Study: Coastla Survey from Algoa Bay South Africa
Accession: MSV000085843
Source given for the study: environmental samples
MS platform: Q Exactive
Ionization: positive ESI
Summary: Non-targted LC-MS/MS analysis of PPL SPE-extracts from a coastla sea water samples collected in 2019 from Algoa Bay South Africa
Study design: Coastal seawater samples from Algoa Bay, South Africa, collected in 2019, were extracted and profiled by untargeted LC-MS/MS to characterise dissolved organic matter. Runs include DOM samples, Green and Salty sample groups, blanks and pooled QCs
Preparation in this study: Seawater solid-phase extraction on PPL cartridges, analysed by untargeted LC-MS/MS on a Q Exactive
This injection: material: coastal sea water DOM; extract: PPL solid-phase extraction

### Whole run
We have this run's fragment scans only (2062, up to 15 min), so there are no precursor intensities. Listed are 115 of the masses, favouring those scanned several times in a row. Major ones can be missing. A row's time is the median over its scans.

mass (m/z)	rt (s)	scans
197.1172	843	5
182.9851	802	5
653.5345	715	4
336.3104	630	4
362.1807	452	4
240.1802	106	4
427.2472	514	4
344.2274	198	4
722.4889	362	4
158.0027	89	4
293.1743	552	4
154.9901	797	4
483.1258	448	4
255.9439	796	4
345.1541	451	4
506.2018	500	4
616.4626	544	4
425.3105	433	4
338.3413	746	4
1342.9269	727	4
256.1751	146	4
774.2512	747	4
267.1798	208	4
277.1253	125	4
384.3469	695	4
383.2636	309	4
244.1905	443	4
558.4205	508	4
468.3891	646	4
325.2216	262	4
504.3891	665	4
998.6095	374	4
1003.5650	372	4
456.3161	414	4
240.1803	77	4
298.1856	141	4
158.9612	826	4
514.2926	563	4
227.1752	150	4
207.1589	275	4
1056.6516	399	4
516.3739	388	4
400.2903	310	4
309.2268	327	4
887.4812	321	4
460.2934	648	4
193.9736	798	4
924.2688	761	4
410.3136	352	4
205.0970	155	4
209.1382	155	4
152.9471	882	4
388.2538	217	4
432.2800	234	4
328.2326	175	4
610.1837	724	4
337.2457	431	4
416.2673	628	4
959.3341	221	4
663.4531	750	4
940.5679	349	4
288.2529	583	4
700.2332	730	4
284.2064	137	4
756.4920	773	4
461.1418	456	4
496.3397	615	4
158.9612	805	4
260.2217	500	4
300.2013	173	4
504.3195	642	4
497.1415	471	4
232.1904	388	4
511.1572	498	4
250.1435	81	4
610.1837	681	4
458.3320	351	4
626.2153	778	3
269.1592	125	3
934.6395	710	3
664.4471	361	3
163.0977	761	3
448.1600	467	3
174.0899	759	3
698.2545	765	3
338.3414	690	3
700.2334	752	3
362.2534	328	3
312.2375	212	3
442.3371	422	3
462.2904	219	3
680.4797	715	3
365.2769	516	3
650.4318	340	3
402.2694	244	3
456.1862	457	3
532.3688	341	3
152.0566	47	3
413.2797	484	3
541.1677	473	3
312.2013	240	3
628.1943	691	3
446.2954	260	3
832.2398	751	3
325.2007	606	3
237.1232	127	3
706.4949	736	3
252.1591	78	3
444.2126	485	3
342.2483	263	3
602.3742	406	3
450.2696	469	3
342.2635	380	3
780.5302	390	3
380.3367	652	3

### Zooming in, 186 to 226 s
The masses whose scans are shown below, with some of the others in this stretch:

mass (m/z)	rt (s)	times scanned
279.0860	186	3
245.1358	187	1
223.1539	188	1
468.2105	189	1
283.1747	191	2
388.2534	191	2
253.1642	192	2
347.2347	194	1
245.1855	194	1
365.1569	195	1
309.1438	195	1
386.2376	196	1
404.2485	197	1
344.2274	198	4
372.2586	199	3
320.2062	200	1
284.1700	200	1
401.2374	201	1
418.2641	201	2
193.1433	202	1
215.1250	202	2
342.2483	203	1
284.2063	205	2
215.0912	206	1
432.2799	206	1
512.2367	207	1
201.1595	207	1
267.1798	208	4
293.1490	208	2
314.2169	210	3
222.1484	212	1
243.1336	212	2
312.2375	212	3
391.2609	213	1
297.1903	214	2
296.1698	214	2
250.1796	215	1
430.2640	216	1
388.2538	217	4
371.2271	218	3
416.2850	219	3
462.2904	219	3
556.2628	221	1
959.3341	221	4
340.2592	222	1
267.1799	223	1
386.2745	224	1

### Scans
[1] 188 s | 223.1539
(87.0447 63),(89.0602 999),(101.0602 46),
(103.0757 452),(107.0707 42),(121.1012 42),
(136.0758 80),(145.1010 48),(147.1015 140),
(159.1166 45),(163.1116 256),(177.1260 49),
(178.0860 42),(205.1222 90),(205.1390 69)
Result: C10H23O5+; most likely C10H22O5 as [M+H]+. No structure assigned. Likely class: Organooxygen compounds.
Annotated peaks:
  147.1015 = C7H15O3+ (loss of C3H8O2)
  121.1012 = C9H13+
  107.0707 = C4H11O3+ (loss of C6H12O2)
  103.0757 = C5H11O2+ (loss of C5H12O3)
  101.0602 = C5H9O2+
  89.0602 = C4H9O2+ (loss of C6H14O3)
  87.0447 = C4H7O2+
Ranked candidates for C10H22O5 [M+H]+:
  CC(O)COC(C)COCCOCCO (in silico) (0.16)
  2-[2-[2-(2-hydroxyethoxy)ethoxy]propoxy]propan-1-ol, CC(CO)OCC(C)OCCOCCO (0.08)
  CC(CO)OC(C)COCCOCCO (in silico) (0.03)
  none of these (0.73)

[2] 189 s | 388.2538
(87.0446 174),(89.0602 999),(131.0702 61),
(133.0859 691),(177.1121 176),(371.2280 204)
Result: [M+NH4]+ of C16H34O9, probably Octaethylene glycol, OCCOCCOCCOCCOCCOCCOCCOCCO. Likely class: Organooxygen compounds.
Annotated peaks:
  371.2280 = C16H35O9+ (loss of NH3)
  177.1121 = C8H17O4+
  133.0859 = C6H13O3+
  131.0702 = C6H11O3+
  89.0602 = C4H9O2+
  87.0446 = C4H7O2+
Ranked candidates for C16H34O9 [M+NH4]+:
  Octaethylene glycol, OCCOCCOCCOCCOCCOCCOCCOCCO (0.90)
  none of these (0.10)

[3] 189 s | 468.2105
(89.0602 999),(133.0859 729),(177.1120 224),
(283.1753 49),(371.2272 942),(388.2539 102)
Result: [M+NH4]+ of C16H34O12S; best candidate, uncertain: O=S(=O)(O)OCCOCCOCCOCCOCCOCCOCCOCCO. Likely class: Organic sulfuric acids and derivatives.
Annotated peaks:
  371.2272 = C16H35O9+ (loss of H3NO3S)
  283.1753 = C12H27O7+ (loss of C4H11NO5S)
  177.1120 = C8H17O4+
  133.0859 = C6H13O3+
  89.0602 = C4H9O2+
Ranked candidates for C16H34O12S [M+NH4]+:
  O=S(=O)(O)OCCOCCOCCOCCOCCOCCOCCOCCO (0.66)
  none of these (0.34)

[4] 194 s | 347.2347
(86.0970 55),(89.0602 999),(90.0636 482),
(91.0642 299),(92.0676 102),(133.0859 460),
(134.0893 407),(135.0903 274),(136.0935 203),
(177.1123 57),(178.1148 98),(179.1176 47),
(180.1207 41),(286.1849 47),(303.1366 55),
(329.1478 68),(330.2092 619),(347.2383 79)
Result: Mass differences fit NH3 to 330.2092. Small ions: 133.0859 C6H13O3+, 89.0602 C4H9O2+, 86.0970 C5H12N+. Often a marker: 133.0859 (polyethylene glycol unit), 89.0602 (polyethylene glycol unit); isomers are possible. No formula scored well. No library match.

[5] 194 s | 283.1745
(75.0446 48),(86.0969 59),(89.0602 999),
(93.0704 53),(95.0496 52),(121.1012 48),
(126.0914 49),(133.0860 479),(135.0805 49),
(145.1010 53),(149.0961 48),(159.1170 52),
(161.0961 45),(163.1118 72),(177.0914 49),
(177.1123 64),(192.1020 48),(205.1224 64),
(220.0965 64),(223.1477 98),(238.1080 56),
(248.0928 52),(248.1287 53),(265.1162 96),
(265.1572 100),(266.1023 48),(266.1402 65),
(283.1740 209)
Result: [M+H]+ of C12H26O7, probably Hexaethylene glycol, OCCOCCOCCOCCOCCOCCO.
Annotated peaks:
  283.1740 = precursor
  177.1123 = C8H17O4+ (loss of C4H10O3)
  163.1118 = C11H15O+
  149.0961 = C10H13O+
  145.1010 = C11H13+
  135.0805 = C9H11O+
  133.0860 = C6H13O3+ (loss of C6H14O4)
  121.1012 = C9H13+
  95.0496 = C6H7O+
  93.0704 = C7H9+
  89.0602 = C4H9O2+ (loss of C8H18O5)
  75.0446 = C3H7O2+
Ranked candidates for C12H26O7 [M+H]+:
  Hexaethylene glycol, OCCOCCOCCOCCOCCOCCO (0.77)
  none of these (0.23)

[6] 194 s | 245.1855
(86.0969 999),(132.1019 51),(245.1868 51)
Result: Tentatively Leucylleucine, CC(C)CC(N)C(=O)NC(CC(C)C)C(=O)O or a related isomer (C12H24N2O3, [M+H]+). Likely class: Carboxylic acids and derivatives.
Annotated peaks:
  245.1868 = precursor
  132.1019 = C6H14NO2+ (loss of C6H11NO)
  86.0969 = C5H12N+ (loss of C7H13NO3)

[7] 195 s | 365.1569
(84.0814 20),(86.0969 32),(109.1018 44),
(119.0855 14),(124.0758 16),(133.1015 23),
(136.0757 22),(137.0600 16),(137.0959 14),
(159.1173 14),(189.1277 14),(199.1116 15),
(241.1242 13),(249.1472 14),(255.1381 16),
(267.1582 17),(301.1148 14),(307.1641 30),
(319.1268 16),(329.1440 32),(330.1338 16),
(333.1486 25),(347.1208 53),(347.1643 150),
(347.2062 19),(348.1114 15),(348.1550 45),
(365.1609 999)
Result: Small ions: 159.1173 C12H15+, 137.0959 C9H13O+, 137.0600 C8H9O2+, 136.0757 C8H10NO+, 133.1015 C10H13+, 124.0758 C7H10NO+, 119.0855 C9H11+, 109.1018 C8H13+, 86.0969 C5H12N+, 84.0814 C5H10N+. Often a marker: 86.0969 (leucine or isoleucine immonium); isomers are possible. No formula scored well. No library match.

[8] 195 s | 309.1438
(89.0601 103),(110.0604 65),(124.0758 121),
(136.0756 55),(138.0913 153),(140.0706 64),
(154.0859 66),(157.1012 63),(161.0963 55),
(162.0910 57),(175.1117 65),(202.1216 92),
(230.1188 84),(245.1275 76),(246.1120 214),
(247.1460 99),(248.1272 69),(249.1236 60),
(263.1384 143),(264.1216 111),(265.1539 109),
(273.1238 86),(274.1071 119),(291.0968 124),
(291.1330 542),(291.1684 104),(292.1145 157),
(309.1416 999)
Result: Mass differences fit H2O + NH3 to 274.1071, 2 H2O to 273.1238, CO2 to 265.1539, CH2O2 to 263.1384. Small ions: 157.1012 C12H13+, 140.0706 C7H10NO2+, 138.0913 C8H12NO+, 136.0756 C8H10NO+, 124.0758 C7H10NO+, 110.0604 C6H8NO+, 89.0601 C4H9O2+. Often a marker: 89.0601 (polyethylene glycol unit); isomers are possible. No formula scored well. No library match.

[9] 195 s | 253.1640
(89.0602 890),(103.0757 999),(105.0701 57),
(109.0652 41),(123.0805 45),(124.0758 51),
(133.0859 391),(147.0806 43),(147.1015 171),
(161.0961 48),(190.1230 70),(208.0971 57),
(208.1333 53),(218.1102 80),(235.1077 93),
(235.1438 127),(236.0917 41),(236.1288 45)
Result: Candidate ion formulas, none certain: C11H25O6+, score 0.74. The first would be C11H24O6 as [M+H]+. If C11H25O6+: assigned product ions: 147.1015 C7H15O3+, 133.0859 C6H13O3+, 123.0805 C8H11O+, 109.0652 C7H9O+, 105.0701 C8H9+, 103.0757 C5H11O2+, 89.0602 C4H9O2+. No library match.

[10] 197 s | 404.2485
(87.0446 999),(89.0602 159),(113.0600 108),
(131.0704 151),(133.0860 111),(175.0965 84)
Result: Best ion formula, uncertain: C16H38NO10+. This ion alone may not settle the call.
Annotated peaks:
  175.0965 = C8H15O4+
  133.0860 = C6H13O3+
  131.0704 = C6H11O3+
  113.0600 = C6H9O2+
  89.0602 = C4H9O2+
  87.0446 = C4H7O2+

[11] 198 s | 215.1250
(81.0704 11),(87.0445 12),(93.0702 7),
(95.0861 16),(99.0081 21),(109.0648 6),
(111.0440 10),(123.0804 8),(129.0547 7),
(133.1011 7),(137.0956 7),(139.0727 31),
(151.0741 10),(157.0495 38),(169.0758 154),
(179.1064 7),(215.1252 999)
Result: Composition C7H15N6O2+; not identified further. A better scan would help confirm this.

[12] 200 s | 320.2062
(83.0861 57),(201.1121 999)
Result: Best ion formula, uncertain: C15H30NO6+.
Annotated peaks:
  201.1121 = C10H17O4+ (loss of C5H13NO2)
  83.0861 = C6H11+

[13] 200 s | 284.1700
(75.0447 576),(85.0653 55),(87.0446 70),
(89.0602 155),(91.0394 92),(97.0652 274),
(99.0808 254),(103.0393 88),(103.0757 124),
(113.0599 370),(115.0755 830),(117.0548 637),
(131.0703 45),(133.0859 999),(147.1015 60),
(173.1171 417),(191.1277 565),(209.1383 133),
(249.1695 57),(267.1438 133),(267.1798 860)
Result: C11H26NO7+; most likely C11H22O7 as [M+NH4]+. No structure assigned.
Annotated peaks:
  267.1438 = C11H23O7+ (loss of NH3)
  209.1383 = C9H21O5+ (loss of C2H5NO2)
  191.1277 = C9H19O4+ (loss of C2H7NO3)
  173.1171 = C9H17O3+
  147.1015 = C7H15O3+ (loss of C4H11NO4)
  133.0859 = C6H13O3+ (loss of C5H13NO4)
  131.0703 = C6H11O3+
  117.0548 = C5H9O3+
  115.0755 = C6H11O2+
  113.0599 = C6H9O2+
  103.0757 = C5H11O2+ (loss of C6H15NO5)
  103.0393 = C4H7O3+
  99.0808 = C6H11O+
  97.0652 = C6H9O+
  91.0394 = C3H7O3+ (loss of C8H19NO4)
  89.0602 = C4H9O2+ (loss of C7H17NO5)
  87.0446 = C4H7O2+
  85.0653 = C5H9O+
  75.0447 = C3H7O2+

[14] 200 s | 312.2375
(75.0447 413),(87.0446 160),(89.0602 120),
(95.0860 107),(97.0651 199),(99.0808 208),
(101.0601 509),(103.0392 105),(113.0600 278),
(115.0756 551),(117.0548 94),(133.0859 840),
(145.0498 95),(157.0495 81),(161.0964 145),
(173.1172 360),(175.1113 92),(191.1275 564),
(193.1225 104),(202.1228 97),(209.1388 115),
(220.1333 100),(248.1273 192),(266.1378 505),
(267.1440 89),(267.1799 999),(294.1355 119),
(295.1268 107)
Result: C14H34NO6+; most likely C14H30O6 as [M+NH4]+. No structure assigned. A better scan would help confirm this.
Annotated peaks:
  267.1799 = C12H27O6+ (loss of C2H7N)
  209.1388 = C9H21O5+ (loss of C5H13NO)
  161.0964 = C11H13O+
  145.0498 = C6H9O4+
  133.0859 = C6H13O3+
  117.0548 = C5H9O3+
  115.0756 = C6H11O2+
  113.0600 = C6H9O2+
  103.0392 = C4H7O3+
  101.0601 = C5H9O2+
  99.0808 = C6H11O+
  97.0651 = C6H9O+
  95.0860 = C7H11+
  89.0602 = C4H9O2+
  87.0446 = C4H7O2+
  75.0447 = C3H7O2+

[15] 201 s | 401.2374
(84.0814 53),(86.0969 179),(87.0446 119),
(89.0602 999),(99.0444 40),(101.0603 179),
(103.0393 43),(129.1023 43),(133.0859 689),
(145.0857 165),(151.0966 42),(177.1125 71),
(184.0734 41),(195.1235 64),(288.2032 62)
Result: Small ions: 145.0857 C7H13O3+, 133.0859 C6H13O3+, 101.0603 C5H9O2+, 89.0602 C4H9O2+, 87.0446 C4H7O2+, 86.0969 C5H12N+, 84.0814 C5H10N+. Often a marker: 133.0859 (polyethylene glycol unit), 89.0602 (polyethylene glycol unit); isomers are possible. No formula scored well. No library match.

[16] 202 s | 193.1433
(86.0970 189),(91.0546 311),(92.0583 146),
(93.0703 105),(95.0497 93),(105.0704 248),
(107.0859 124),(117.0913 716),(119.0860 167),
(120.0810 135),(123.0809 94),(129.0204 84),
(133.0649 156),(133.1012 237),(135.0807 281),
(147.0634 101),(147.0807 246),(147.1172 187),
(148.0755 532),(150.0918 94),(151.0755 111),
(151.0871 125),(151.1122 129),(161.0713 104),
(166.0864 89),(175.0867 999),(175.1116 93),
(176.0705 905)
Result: Small ions: 120.0810 C8H10N+, 117.0913 C6H13O2+, 86.0970 C5H12N+. Often a marker: 86.0970 (leucine or isoleucine immonium); isomers are possible. No formula scored well. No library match.

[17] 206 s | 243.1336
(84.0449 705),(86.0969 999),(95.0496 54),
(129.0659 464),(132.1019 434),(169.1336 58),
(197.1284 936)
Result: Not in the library, but it fragments like Pyroglutamylvaline (CC(C)C(NC(=O)C1CCC(=O)N1)C(=O)O) offset by +14.0157 = +CH2. That gives C11H18N2O4 ([M+H]+). The link is tentative.
Annotated peaks:
  197.1284 = C10H17N2O2+ (loss of CH2O2)
  169.1336 = C9H17N2O+ (loss of C2H2O3)
  132.1019 = C6H14NO2+ (loss of C5H5NO2)
  129.0659 = C5H9N2O2+ (loss of C6H10O2)
  86.0969 = C5H12N+ (loss of C6H7NO4)
  84.0449 = C4H6NO+ (loss of C7H13NO3)

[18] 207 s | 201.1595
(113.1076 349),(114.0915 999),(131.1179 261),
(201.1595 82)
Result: C10H21N2O2+; most likely C10H20N2O2 as [M+H]+. No structure assigned.
Annotated peaks:
  201.1595 = precursor
  131.1179 = C6H15N2O+ (loss of C4H6O)
  114.0915 = C6H12NO+ (loss of C4H9NO)
  113.1076 = C6H13N2+ (loss of C4H8O2)

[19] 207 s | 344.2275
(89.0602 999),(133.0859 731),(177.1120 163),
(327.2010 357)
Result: [M+NH4]+ of C14H30O8: heptaethylene glycol, OCCOCCOCCOCCOCCOCCOCCO. Likely class: Organooxygen compounds.
Annotated peaks:
  327.2010 = C14H31O8+ (loss of NH3)
  177.1120 = C8H17O4+
  133.0859 = C6H13O3+
  89.0602 = C4H9O2+
Ranked candidates for C14H30O8 [M+NH4]+:
  heptaethylene glycol, OCCOCCOCCOCCOCCOCCOCCO (0.96)
  none of these (0.04)

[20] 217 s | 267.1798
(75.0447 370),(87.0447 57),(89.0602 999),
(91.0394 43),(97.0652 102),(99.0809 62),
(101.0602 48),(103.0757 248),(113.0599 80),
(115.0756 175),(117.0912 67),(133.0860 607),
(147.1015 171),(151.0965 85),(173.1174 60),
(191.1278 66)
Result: Composition C12H27O6+; not identified further.
Annotated peaks:
  191.1278 = C9H19O4+ (loss of C3H8O2)
  173.1174 = C9H17O3+
  151.0965 = C6H15O4+ (loss of C6H12O2)
  147.1015 = C7H15O3+ (loss of C5H12O3)
  133.0860 = C6H13O3+ (loss of C6H14O3)
  117.0912 = C6H13O2+ (loss of C6H14O4)
  115.0756 = C6H11O2+
  113.0599 = C6H9O2+
  103.0757 = C5H11O2+ (loss of C7H16O4)
  101.0602 = C5H9O2+
  99.0809 = C6H11O+
  97.0652 = C6H9O+
  91.0394 = C3H7O3+ (loss of C9H20O3)
  89.0602 = C4H9O2+ (loss of C8H18O4)
  87.0447 = C4H7O2+
  75.0447 = C3H7O2+ (loss of C9H20O4)

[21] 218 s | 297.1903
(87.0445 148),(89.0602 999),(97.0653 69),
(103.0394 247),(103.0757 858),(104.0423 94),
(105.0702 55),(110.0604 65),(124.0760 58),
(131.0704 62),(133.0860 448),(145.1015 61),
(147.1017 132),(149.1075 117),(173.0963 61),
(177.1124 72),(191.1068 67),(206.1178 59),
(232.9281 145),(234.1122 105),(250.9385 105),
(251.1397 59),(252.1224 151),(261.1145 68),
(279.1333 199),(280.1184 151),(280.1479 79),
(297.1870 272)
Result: C13H29O7+; most likely C13H28O7 as [M+H]+. No structure assigned.
Annotated peaks:
  177.1124 = C8H17O4+ (loss of C5H12O3)
  147.1017 = C7H15O3+ (loss of C6H14O4)
  145.1015 = C11H13+
  133.0860 = C6H13O3+ (loss of C7H16O4)
  131.0704 = C6H11O3+
  105.0702 = C8H9+
  103.0757 = C5H11O2+ (loss of C8H18O5)
  103.0394 = C4H7O3+
  97.0653 = C6H9O+
  89.0602 = C4H9O2+
  87.0445 = C4H7O2+
Ranked candidates for C13H28O7 [M+H]+:
  hexaethylene glycol monomethyl ether, COCCOCCOCCOCCOCCOCCO (0.46)
  none of these (0.54)

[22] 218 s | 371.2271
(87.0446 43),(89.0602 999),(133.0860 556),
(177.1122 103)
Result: Composition C16H35O9+; not identified further. Likely class: Organooxygen compounds. Possibly formed in the source.
Annotated peaks:
  177.1122 = C8H17O4+ (loss of C8H18O5)
  133.0860 = C6H13O3+
  89.0602 = C4H9O2+
  87.0446 = C4H7O2+

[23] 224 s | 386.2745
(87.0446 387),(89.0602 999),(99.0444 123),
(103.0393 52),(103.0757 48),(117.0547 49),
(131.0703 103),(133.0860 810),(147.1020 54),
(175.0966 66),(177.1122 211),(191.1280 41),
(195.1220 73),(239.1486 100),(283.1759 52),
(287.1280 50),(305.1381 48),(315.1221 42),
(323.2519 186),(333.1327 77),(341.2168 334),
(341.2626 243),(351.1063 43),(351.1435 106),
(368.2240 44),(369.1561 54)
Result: Best ion formula, uncertain: C17H40NO8+.
Annotated peaks:
  341.2168 = C15H33O8+ (loss of C2H7N)
  283.1759 = C12H27O7+ (loss of C5H13NO)
  239.1486 = C10H23O6+ (loss of C7H17NO2)
  191.1280 = C9H19O4+
  177.1122 = C8H17O4+
  175.0966 = C8H15O4+
  147.1020 = C7H15O3+
  133.0860 = C6H13O3+
  131.0703 = C6H11O3+
  117.0547 = C5H9O3+
  103.0757 = C5H11O2+
  103.0393 = C4H7O3+
  99.0444 = C5H7O2+
  89.0602 = C4H9O2+
  87.0446 = C4H7O2+

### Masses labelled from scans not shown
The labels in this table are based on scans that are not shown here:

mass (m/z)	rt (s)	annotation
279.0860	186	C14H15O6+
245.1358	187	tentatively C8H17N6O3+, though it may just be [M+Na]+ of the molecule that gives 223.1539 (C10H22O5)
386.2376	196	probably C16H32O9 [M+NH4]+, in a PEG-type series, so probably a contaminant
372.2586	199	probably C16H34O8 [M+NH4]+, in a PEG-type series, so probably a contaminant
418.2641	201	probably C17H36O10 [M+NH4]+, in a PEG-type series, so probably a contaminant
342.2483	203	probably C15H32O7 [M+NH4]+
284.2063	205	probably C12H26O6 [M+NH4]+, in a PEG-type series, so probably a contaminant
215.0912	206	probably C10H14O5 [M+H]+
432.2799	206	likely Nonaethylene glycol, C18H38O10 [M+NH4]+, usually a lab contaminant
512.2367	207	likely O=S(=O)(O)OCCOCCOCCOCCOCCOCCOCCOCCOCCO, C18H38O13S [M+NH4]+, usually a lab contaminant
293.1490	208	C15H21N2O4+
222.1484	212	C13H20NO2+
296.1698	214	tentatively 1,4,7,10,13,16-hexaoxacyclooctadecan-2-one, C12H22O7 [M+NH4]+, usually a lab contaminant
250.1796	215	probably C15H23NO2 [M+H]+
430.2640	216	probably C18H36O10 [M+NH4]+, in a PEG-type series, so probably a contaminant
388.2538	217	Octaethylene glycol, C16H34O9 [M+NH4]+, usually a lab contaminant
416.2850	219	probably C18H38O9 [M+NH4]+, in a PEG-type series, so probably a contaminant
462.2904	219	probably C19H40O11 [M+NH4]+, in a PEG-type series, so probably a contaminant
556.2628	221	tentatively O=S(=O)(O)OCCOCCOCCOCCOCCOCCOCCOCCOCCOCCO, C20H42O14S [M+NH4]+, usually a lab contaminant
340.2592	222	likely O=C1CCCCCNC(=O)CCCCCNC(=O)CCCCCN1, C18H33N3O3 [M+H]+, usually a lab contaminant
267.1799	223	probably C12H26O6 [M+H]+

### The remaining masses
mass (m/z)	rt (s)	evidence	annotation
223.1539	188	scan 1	probably C10H22O5 [M+H]+
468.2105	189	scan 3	tentatively O=S(=O)(O)OCCOCCOCCOCCOCCOCCOCCOCCO, C16H34O12S [M+NH4]+, usually a lab contaminant
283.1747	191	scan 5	likely Hexaethylene glycol, C12H26O7 [M+H]+, usually a lab contaminant
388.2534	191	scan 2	likely Octaethylene glycol, C16H34O9 [M+NH4]+, usually a lab contaminant
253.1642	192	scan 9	no label
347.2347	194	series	likely a PEG-type polymer or detergent, one of a series 44.026 Da apart in neutral mass
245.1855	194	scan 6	tentatively Leucylleucine or an isomer, C12H24N2O3 [M+H]+
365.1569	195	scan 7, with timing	probably [M+K]+ of the molecule that gives 344.2274 (heptaethylene glycol), usually a lab contaminant
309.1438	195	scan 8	no label
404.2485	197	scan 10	tentatively C16H38NO10+
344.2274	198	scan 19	heptaethylene glycol, C14H30O8 [M+NH4]+, usually a lab contaminant
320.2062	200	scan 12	tentatively C15H30NO6+
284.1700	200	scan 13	probably C11H22O7 [M+NH4]+
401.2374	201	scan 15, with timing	probably [M+H]+ of the molecule that gives 418.2641 (C17H36O10), in a PEG-type series, so probably a contaminant
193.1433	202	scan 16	no label
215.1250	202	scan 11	probably C7H15N6O2+
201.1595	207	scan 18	probably C10H20N2O2 [M+H]+
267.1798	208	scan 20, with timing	probably [M+H]+ of the molecule that gives 284.2063 (C12H26O6), in a PEG-type series, so probably a contaminant
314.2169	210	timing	probably [M+NH4]+ of the molecule that gives 297.1903 (C13H28O7)
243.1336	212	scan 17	probably C11H18N2O4 [M+H]+
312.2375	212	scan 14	probably C14H30O6 [M+NH4]+
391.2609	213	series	likely a PEG-type polymer or detergent, one of a series 44.026 Da apart in neutral mass
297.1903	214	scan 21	probably C13H28O7 [M+H]+
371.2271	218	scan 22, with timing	probably [M+H]+ of the molecule that gives 388.2538 (Octaethylene glycol), usually a lab contaminant
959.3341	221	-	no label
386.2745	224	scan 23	tentatively C17H40NO8+

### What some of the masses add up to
- At 198 s, 2 masses probably come from one molecule, heptaethylene glycol (C14H30O8), usually a lab contaminant: 344.2274 [M+NH4]+ and 365.1569 [M+K]+.
- At 201 s, 2 masses probably come from one molecule, C17H36O10, in a PEG-type series, so probably a contaminant: 418.2641 [M+NH4]+ and 401.2374 [M+H]+.
- At 205 s, 2 masses probably come from one molecule, C12H26O6, in a PEG-type series, so probably a contaminant: 284.2063 [M+NH4]+ and 267.1798 [M+H]+.
- At 214 s, 2 masses probably come from one molecule, C13H28O7: 297.1903 [M+H]+ and 314.2169 [M+NH4]+.
- At 217 s, 2 masses probably come from one molecule, Octaethylene glycol (C16H34O9), usually a lab contaminant: 388.2538 [M+NH4]+ and 371.2271 [M+H]+.